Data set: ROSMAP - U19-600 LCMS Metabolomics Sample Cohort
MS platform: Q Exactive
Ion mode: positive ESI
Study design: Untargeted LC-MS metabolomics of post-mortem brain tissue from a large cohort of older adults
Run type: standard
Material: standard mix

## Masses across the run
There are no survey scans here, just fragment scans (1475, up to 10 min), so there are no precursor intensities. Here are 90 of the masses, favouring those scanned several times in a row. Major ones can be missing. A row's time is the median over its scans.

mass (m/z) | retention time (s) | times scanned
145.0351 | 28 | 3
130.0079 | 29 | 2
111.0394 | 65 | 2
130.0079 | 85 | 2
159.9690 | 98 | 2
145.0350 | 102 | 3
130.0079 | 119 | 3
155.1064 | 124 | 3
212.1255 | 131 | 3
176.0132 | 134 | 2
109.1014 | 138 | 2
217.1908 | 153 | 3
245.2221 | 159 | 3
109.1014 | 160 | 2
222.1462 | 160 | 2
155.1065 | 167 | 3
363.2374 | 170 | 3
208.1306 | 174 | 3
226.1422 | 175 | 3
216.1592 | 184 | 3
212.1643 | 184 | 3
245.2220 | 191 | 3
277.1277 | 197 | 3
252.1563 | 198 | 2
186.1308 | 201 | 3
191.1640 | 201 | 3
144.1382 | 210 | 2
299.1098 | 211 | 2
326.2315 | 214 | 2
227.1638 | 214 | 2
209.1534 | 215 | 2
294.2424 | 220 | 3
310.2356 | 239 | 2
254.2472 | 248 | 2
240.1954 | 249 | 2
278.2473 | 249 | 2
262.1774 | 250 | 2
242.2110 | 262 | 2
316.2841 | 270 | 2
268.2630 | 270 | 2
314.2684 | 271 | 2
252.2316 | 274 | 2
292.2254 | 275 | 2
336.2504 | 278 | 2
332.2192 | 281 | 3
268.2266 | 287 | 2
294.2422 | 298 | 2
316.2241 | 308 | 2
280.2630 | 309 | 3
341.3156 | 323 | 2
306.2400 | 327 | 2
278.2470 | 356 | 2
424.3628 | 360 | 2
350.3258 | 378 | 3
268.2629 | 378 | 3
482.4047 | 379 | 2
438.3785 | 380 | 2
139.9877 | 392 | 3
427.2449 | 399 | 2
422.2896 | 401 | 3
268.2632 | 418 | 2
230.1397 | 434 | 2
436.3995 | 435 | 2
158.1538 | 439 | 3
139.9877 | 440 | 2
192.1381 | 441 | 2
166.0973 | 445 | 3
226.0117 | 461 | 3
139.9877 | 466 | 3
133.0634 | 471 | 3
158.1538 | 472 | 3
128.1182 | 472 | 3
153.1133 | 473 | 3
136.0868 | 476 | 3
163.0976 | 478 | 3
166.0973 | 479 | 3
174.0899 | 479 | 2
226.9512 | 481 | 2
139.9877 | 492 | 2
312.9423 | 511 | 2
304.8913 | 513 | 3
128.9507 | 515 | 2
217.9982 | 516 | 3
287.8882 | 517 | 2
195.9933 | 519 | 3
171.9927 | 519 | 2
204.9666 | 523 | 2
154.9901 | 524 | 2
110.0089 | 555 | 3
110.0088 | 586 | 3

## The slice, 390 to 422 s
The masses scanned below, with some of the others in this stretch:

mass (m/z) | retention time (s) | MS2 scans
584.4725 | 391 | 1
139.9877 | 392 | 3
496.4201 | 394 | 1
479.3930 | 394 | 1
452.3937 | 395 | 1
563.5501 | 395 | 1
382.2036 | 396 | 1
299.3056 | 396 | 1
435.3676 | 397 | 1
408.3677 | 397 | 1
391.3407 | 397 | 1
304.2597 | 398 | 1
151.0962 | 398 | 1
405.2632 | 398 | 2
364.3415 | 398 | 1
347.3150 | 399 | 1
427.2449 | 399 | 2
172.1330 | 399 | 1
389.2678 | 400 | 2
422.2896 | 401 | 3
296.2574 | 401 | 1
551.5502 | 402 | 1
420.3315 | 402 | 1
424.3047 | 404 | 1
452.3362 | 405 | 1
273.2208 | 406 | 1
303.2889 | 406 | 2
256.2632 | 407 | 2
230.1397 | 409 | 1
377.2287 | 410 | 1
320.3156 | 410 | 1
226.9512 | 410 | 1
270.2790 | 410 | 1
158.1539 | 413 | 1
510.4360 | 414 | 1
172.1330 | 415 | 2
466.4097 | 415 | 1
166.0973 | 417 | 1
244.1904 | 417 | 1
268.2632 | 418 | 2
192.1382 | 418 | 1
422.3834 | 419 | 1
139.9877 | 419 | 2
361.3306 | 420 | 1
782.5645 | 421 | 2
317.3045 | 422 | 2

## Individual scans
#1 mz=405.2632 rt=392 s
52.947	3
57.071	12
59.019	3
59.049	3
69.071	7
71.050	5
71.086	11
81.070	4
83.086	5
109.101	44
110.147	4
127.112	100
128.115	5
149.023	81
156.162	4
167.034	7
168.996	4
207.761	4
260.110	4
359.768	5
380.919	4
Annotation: Likely formula C24H36O5 ([M+H]+, ion C24H37O5+).
Fragment ions:
  57.071 C4H9+
  69.071 C5H9+
  71.050 C4H7O+
  71.086 C5H11+
  83.086 C6H11+
  109.101 C8H13+
  127.112 C8H15O+
  149.023 C8H5O3+
  167.034 C8H7O4+

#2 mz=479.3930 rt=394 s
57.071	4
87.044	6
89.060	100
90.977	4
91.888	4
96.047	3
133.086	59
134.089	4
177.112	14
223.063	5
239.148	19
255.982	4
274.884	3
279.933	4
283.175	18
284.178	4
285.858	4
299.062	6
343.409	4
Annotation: Likely formula C26H54O7 ([M+H]+, ion C26H55O7+).
Fragment ions:
  87.044 C4H7O2+
  239.148 C10H23O6+
  283.175 C12H27O7+
Structure candidates for C26H54O7 [M+H]+, most likely first:
  3,6,9,12,15,18-Hexaoxadotriacontan-1-ol, CCCCCCCCCCCCCCOCCOCCOCCOCCOCCOCCO, p=29%
  CCCCCCCCCCCCC(C)OCCOCCOCCOCCOCCOCCO (in silico), p=5%
  other, p=66%

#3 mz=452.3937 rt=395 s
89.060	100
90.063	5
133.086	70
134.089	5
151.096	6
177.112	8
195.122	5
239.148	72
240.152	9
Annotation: [M+NH4]+ of C24H50O6; probably CCCCCCCCCCCCCCOCCOCCOCCOCCOCCO or a near isomer.
Fragment ions:
  151.096 C6H15O4+
  195.122 C8H19O5+
  239.148 C10H23O6+

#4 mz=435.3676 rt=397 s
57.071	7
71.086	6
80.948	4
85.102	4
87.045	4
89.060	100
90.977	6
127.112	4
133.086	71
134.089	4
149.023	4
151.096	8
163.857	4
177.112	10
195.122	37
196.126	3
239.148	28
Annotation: Comes out with scan 3, and together they fit one molecule, C24H50O6, as [M+NH4]+ there and [M+H]+ here. Tentatively CCCCCCCCCCCCCCOCCOCCOCCOCCOCCO or a related isomer (C24H50O6, [M+H]+). Class: Organooxygen compounds.
Fragment ions:
  57.071 C4H9+
  71.086 C5H11+
  85.102 C6H13+
  87.045 C4H7O2+
  151.096 C6H15O4+
  195.122 C8H19O5+
  239.148 C10H23O6+

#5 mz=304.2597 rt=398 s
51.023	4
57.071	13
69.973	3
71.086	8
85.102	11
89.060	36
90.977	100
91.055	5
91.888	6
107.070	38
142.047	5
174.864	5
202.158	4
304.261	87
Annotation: Tentative composition C18H35NNaO+. This ion alone may not settle the call.

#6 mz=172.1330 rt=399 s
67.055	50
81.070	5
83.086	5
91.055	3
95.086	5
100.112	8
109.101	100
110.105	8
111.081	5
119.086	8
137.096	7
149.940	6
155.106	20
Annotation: Likely formula C9H14O2 ([M+NH4]+, ion C9H18NO2+).
Fragment ions:
  67.055 C5H7+
  81.070 C6H9+ (C3H9NO2 lost)
  83.086 C6H11+ (C3H7NO2 lost)
  95.086 C7H11+ (C2H7NO2 lost)
  109.101 C8H13+ (CH5NO2 lost)
  111.081 C7H11O+ (C2H7NO lost)
  119.086 C9H11+ (2 H2O + NH3 lost)
  137.096 C9H13O+ (H2O + NH3 lost)
  155.106 C9H15O2+ (NH3 lost)

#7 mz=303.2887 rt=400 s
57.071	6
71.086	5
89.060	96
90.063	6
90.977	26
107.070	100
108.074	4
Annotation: Tentatively 2-(2-tetradecoxyethoxy)ethanol, CCCCCCCCCCCCCCOCCOCCO or a related isomer (C18H38O3, [M+H]+).
Fragment ions:
  57.071 C4H9+
  71.086 C5H11+
  107.070 C4H11O3+

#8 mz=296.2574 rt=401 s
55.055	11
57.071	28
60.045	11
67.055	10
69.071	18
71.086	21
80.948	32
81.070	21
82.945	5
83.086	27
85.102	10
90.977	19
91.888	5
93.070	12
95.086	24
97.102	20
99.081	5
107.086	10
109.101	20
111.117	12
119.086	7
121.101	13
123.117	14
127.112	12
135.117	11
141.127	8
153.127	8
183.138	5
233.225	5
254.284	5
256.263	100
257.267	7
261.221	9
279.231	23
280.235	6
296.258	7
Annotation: Composition C18H34NO2+; not identified further.
Fragment ions:
  55.055 C4H7+
  57.071 C4H9+
  67.055 C5H7+
  69.071 C5H9+
  71.086 C5H11+
  81.070 C6H9+
  83.086 C6H11+
  85.102 C6H13+
  93.070 C7H9+
  95.086 C7H11+
  97.102 C7H13+
  99.081 C6H11O+
  107.086 C8H11+
  109.101 C8H13+
  111.117 C8H15+
  119.086 C9H11+
  121.101 C9H13+
  123.117 C9H15+
  127.112 C8H15O+
  135.117 C10H15+
  141.127 C9H17O+
  153.127 C10H17O+
  183.138 C11H19O2+
  261.221 C18H29O+ (H2O + NH3 lost)
  296.258 C18H34NO2+ precursor

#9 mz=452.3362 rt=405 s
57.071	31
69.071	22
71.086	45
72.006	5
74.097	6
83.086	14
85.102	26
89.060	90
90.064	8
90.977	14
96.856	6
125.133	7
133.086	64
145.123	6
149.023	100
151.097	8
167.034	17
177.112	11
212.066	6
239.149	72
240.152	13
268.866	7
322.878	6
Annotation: Likely formula C26H42O5 ([M+NH4]+, ion C26H46NO5+).
Fragment ions:
  57.071 C4H9+
  69.071 C5H9+
  71.086 C5H11+
  83.086 C6H11+
  85.102 C6H13+
  125.133 C9H17+
  145.123 C8H17O2+
  149.023 C8H5O3+
  151.097 C6H15O4+
  167.034 C8H7O4+

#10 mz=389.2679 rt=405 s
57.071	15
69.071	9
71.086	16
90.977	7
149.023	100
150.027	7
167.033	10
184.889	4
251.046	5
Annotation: Likely formula C24H36O4 ([M+H]+, ion C24H37O4+).
Fragment ions:
  57.071 C4H9+
  69.071 C5H9+
  71.086 C5H11+
  149.023 C8H5O3+
  167.033 C8H7O4+
Structure candidates for C24H36O4 [M+H]+, most likely first:
  2-O-(2-cyclohexylethyl) 1-O-octyl benzene-1,2-dicarboxylate, CCCCCCCCOC(=O)c1ccccc1C(=O)OCCC1CCCCC1, p=13%
  CCCCC(CC)COC(=O)c1ccccc1C(=O)OCCC1CCCCC1, p=13%
  2-O-(2-ethylcyclohexyl) 1-O-octyl benzene-1,2-dicarboxylate, CCCCCCCCOC(=O)c1ccccc1C(=O)OC1CCCCC1CC, p=5%
  other, p=69%

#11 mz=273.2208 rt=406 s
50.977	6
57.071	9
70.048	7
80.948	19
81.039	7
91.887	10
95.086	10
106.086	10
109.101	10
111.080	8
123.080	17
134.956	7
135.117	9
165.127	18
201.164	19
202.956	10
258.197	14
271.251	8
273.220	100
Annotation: Tentative composition C19H29O+.
Fragment ions:
  57.071 C4H9+
  95.086 C7H11+
  109.101 C8H13+
  111.080 C7H11O+
  123.080 C8H11O+
  135.117 C10H15+
  165.127 C11H17O+
  201.164 C15H21+ (C4H8O lost)
  258.197 C18H26O+•
  273.220 C19H29O+ precursor
Structure candidates for C19H28O [M+H]+, most likely first:
  CC12CCCC1C1CCC3=CCCC(=O)C3(C)C1CC2, p=7%
  CC12CCCC1C1CC=C3CCCC(=O)C3(C)C1CC2, p=6%
  other, p=87%

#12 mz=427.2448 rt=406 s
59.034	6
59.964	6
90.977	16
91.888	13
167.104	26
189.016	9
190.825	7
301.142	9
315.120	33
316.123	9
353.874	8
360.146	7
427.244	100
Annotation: This mass peaks at the same time as that of scan 1, and the two masses fit one molecule, C24H36O5, as [M+H]+ there and [M+Na]+ here. The ion is then C24H36NaO5+.
Fragment ions:
  167.104 C8H16NaO2+
  189.016 C8H6NaO4+
  301.142 C16H22NaO4+
  315.120 C16H20NaO5+
  427.244 C24H36NaO5+ precursor

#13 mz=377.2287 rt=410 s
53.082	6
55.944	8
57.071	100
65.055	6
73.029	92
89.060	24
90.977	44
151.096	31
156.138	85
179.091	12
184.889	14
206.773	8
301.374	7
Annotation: By mass alone: 156.138 C9H18NO+, 89.060 C4H9O2+, 73.029 C3H5O2+. Commonly read as 89.060 (polyethylene glycol unit), though other structures fit.

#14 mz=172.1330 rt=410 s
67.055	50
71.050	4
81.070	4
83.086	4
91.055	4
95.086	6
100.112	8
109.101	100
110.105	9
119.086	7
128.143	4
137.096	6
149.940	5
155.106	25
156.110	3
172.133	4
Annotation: Likely formula C9H14O2 ([M+NH4]+, ion C9H18NO2+).
Fragment ions:
  67.055 C5H7+
  81.070 C6H9+ (C3H9NO2 lost)
  91.055 C7H7+
  95.086 C7H11+ (C2H7NO2 lost)
  109.101 C8H13+ (CH5NO2 lost)
  119.086 C9H11+ (2 H2O + NH3 lost)
  137.096 C9H13O+ (H2O + NH3 lost)
  155.106 C9H15O2+ (NH3 lost)
  172.133 C9H18NO2+ precursor

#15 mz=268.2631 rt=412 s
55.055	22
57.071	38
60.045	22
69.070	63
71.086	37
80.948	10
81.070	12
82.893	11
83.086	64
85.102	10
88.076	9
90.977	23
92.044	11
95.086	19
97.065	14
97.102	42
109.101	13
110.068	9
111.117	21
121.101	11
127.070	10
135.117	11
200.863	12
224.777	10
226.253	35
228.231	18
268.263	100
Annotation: Composition C17H34NO+; not identified further.
Fragment ions:
  55.055 C4H7+
  57.071 C4H9+
  60.045 C2H6NO+
  69.070 C5H9+
  71.086 C5H11+
  81.070 C6H9+
  83.086 C6H11+
  85.102 C6H13+
  88.076 C4H10NO+
  95.086 C7H11+
  97.065 C6H9O+
  97.102 C7H13+
  109.101 C8H13+
  111.117 C8H15+
  121.101 C9H13+
  135.117 C10H15+
  226.253 C15H32N+ (C2H2O lost)
  268.263 C17H34NO+ precursor

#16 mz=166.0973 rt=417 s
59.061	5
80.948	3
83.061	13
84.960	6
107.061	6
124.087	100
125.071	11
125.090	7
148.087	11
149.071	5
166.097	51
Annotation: Likely formula C8H11N3O ([M+H]+, ion C8H12N3O+).
Fragment ions:
  59.061 C2H7N2+
  83.061 C4H7N2+ (C4H5NO lost)
  107.061 C6H7N2+ (C2H5NO lost)
  124.087 C6H10N3+ (C2H2O lost)
  125.071 C6H9N2O+ (C2H3N lost)
  148.087 C8H10N3+ (H2O lost)
  149.071 C8H9N2O+ (NH3 lost)
  166.097 C8H12N3O+ precursor
Structure candidates for C8H11N3O [M+H]+, most likely first:
  N-(2,5-dimethylpyrimidin-4-yl)acetamide, CC(=O)Nc1nc(C)ncc1C (in silico), p=9%
  CC(=O)Nc1cnc(C)nc1C (in silico), p=4%
  CC(=O)Nc1nc(C)cnc1C (in silico), p=4%
  other, p=83%

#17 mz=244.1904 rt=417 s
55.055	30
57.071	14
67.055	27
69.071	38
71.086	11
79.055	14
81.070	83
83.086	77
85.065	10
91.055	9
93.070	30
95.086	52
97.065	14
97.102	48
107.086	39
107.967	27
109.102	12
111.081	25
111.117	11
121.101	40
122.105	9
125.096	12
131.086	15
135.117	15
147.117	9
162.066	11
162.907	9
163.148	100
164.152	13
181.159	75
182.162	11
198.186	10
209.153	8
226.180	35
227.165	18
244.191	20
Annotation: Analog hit: Brassylic acid | O=C(O)CCCCCCCCCCCC(=O)O | [M+H]+ | delta -0.9840 | +HN -O. Ion C13H26NO3+, neutral C13H25NO3. Probably O replaced by NH (such as acid to amide); the site is not known. The link is tentative.
Fragment ions:
  55.055 C4H7+
  57.071 C4H9+
  67.055 C5H7+
  69.071 C5H9+
  71.086 C5H11+
  79.055 C6H7+
  81.070 C6H9+
  83.086 C6H11+
  85.065 C5H9O+
  91.055 C7H7+
  93.070 C7H9+
  95.086 C7H11+
  97.065 C6H9O+
  97.102 C7H13+
  107.086 C8H11+
  109.102 C8H13+
  111.081 C7H11O+
  121.101 C9H13+
  125.096 C8H13O+
  131.086 C10H11+
  135.117 C10H15+
  147.117 C11H15+
  163.148 C12H19+
  181.159 C12H21O+ (CH5NO2 lost)
  198.186 C12H24NO+ (CH2O2 lost)
  209.153 C13H21O2+ (H2O + NH3 lost)
  226.180 C13H24NO2+ (H2O lost)
  227.165 C13H23O3+ (NH3 lost)
  244.191 C13H26NO3+ precursor

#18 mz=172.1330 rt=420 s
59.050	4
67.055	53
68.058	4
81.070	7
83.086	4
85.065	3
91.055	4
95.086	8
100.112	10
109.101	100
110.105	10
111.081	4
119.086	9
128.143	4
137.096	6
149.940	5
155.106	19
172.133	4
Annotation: Likely formula C9H14O2 ([M+NH4]+, ion C9H18NO2+).
Fragment ions:
  67.055 C5H7+
  81.070 C6H9+ (C3H9NO2 lost)
  83.086 C6H11+ (C3H7NO2 lost)
  91.055 C7H7+
  95.086 C7H11+ (C2H7NO2 lost)
  109.101 C8H13+ (CH5NO2 lost)
  119.086 C9H11+ (2 H2O + NH3 lost)
  137.096 C9H13O+ (H2O + NH3 lost)
  155.106 C9H15O2+ (NH3 lost)
  172.133 C9H18NO2+ precursor

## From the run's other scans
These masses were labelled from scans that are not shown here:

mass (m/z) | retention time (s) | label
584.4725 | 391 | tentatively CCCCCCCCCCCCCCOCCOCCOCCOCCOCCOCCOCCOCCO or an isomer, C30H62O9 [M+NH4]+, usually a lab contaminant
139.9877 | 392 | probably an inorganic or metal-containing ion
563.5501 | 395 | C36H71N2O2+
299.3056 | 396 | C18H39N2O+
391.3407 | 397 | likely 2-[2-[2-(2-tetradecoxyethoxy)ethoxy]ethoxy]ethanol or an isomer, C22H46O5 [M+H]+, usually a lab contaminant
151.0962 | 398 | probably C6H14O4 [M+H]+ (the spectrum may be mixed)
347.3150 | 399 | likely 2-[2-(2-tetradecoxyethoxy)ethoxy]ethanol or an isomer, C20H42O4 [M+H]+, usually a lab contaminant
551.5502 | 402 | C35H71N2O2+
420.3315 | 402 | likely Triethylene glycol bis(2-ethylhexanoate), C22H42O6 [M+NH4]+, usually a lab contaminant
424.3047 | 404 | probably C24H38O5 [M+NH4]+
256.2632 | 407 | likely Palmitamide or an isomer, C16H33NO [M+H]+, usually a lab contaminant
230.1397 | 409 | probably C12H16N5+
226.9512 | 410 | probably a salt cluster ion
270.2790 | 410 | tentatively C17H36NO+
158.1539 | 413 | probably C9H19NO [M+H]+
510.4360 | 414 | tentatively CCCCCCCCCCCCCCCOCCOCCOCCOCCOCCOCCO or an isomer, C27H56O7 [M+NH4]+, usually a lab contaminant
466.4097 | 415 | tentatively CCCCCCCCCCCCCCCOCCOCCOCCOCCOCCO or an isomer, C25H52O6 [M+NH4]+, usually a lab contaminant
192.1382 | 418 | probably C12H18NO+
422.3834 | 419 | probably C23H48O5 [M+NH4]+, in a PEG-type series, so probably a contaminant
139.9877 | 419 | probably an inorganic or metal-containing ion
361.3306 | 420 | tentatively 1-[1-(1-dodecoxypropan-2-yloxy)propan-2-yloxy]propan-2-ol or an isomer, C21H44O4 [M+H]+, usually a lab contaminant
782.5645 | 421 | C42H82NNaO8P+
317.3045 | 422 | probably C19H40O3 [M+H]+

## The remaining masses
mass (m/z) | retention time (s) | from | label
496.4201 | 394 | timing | probably [M+NH4]+ of the molecule that gives 479.3930 (C26H54O7), in a PEG-type series, so probably a contaminant
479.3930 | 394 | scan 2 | probably C26H54O7 [M+H]+, in a PEG-type series, so probably a contaminant
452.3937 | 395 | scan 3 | likely CCCCCCCCCCCCCCOCCOCCOCCOCCOCCO or an isomer, C24H50O6 [M+NH4]+, usually a lab contaminant
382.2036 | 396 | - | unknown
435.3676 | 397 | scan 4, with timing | probably [M+H]+ of the molecule that gives 452.3937 (likely CCCCCCCCCCCCCCOCCOCCOCCOCCOCCO or an isomer), usually a lab contaminant
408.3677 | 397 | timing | probably [M+NH4]+ of the molecule that gives 391.3407 (C22H46O5), usually a lab contaminant
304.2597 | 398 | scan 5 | tentatively C18H35NNaO+
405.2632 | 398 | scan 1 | probably C24H36O5 [M+H]+
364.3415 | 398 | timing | probably [M+NH4]+ of the molecule that gives 347.3150 (likely 2-[2-(2-tetradecoxyethoxy)ethoxy]ethanol or an isomer), usually a lab contaminant
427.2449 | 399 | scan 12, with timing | probably [M+Na]+ of the molecule that gives 405.2632 (C24H36O5)
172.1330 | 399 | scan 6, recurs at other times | probably C9H14O2 [M+NH4]+ (perhaps background, or a peak's tail)
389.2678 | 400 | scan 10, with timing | probably [M+H-H2O]+ of the molecule that gives 424.3047 (C24H38O5)
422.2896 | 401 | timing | probably [M+NH4]+ of the molecule that gives 405.2632 (C24H36O5)
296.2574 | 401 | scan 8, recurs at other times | C18H34NO2+ (perhaps background, or a peak's tail)
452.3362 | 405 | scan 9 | probably C26H42O5 [M+NH4]+
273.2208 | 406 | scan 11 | tentatively C19H29O+
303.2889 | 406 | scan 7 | tentatively 2-(2-tetradecoxyethoxy)ethanol or an isomer, C18H38O3 [M+H]+, usually a lab contaminant
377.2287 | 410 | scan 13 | unknown
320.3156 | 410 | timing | probably [M+NH4]+ of the molecule that gives 303.2889 (tentatively 2-(2-tetradecoxyethoxy)ethanol or an isomer), usually a lab contaminant
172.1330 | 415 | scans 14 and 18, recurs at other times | probably C9H14O2 [M+NH4]+ (perhaps background, or a peak's tail)
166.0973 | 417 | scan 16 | probably C8H11N3O [M+H]+
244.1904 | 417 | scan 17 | probably C13H25NO3 [M+H]+
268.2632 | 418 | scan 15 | C17H34NO+

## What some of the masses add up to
- At 394 s, 2 masses probably come from one molecule, C26H54O7, in a PEG-type series, so probably a contaminant: 479.3930 [M+H]+ and 496.4201 [M+NH4]+.
- At 395 s, 2 masses probably come from one molecule, likely CCCCCCCCCCCCCCOCCOCCOCCOCCOCCO or an isomer (C24H50O6), usually a lab contaminant: 452.3937 [M+NH4]+ and 435.3676 [M+H]+.
- At 397 s, 2 masses probably come from one molecule, likely 2-[2-[2-(2-tetradecoxyethoxy)ethoxy]ethoxy]ethanol or an isomer (C22H46O5), usually a lab contaminant: 391.3407 [M+H]+ and 408.3677 [M+NH4]+.
- At 398 s, 3 masses probably come from one molecule, C24H36O5: 405.2632 [M+H]+, 427.2449 [M+Na]+ and 422.2896 [M+NH4]+.
- At 399 s, 2 masses probably come from one molecule, likely 2-[2-(2-tetradecoxyethoxy)ethoxy]ethanol or an isomer (C20H42O4), usually a lab contaminant: 347.3150 [M+H]+ and 364.3415 [M+NH4]+.
- At 404 s, 2 masses probably come from one molecule, C24H38O5: 424.3047 [M+NH4]+ and 389.2678 [M+H-H2O]+.
- At 406 s, 2 masses probably come from one molecule, tentatively 2-(2-tetradecoxyethoxy)ethanol or an isomer (C18H38O3), usually a lab contaminant: 303.2889 [M+H]+ and 320.3156 [M+NH4]+.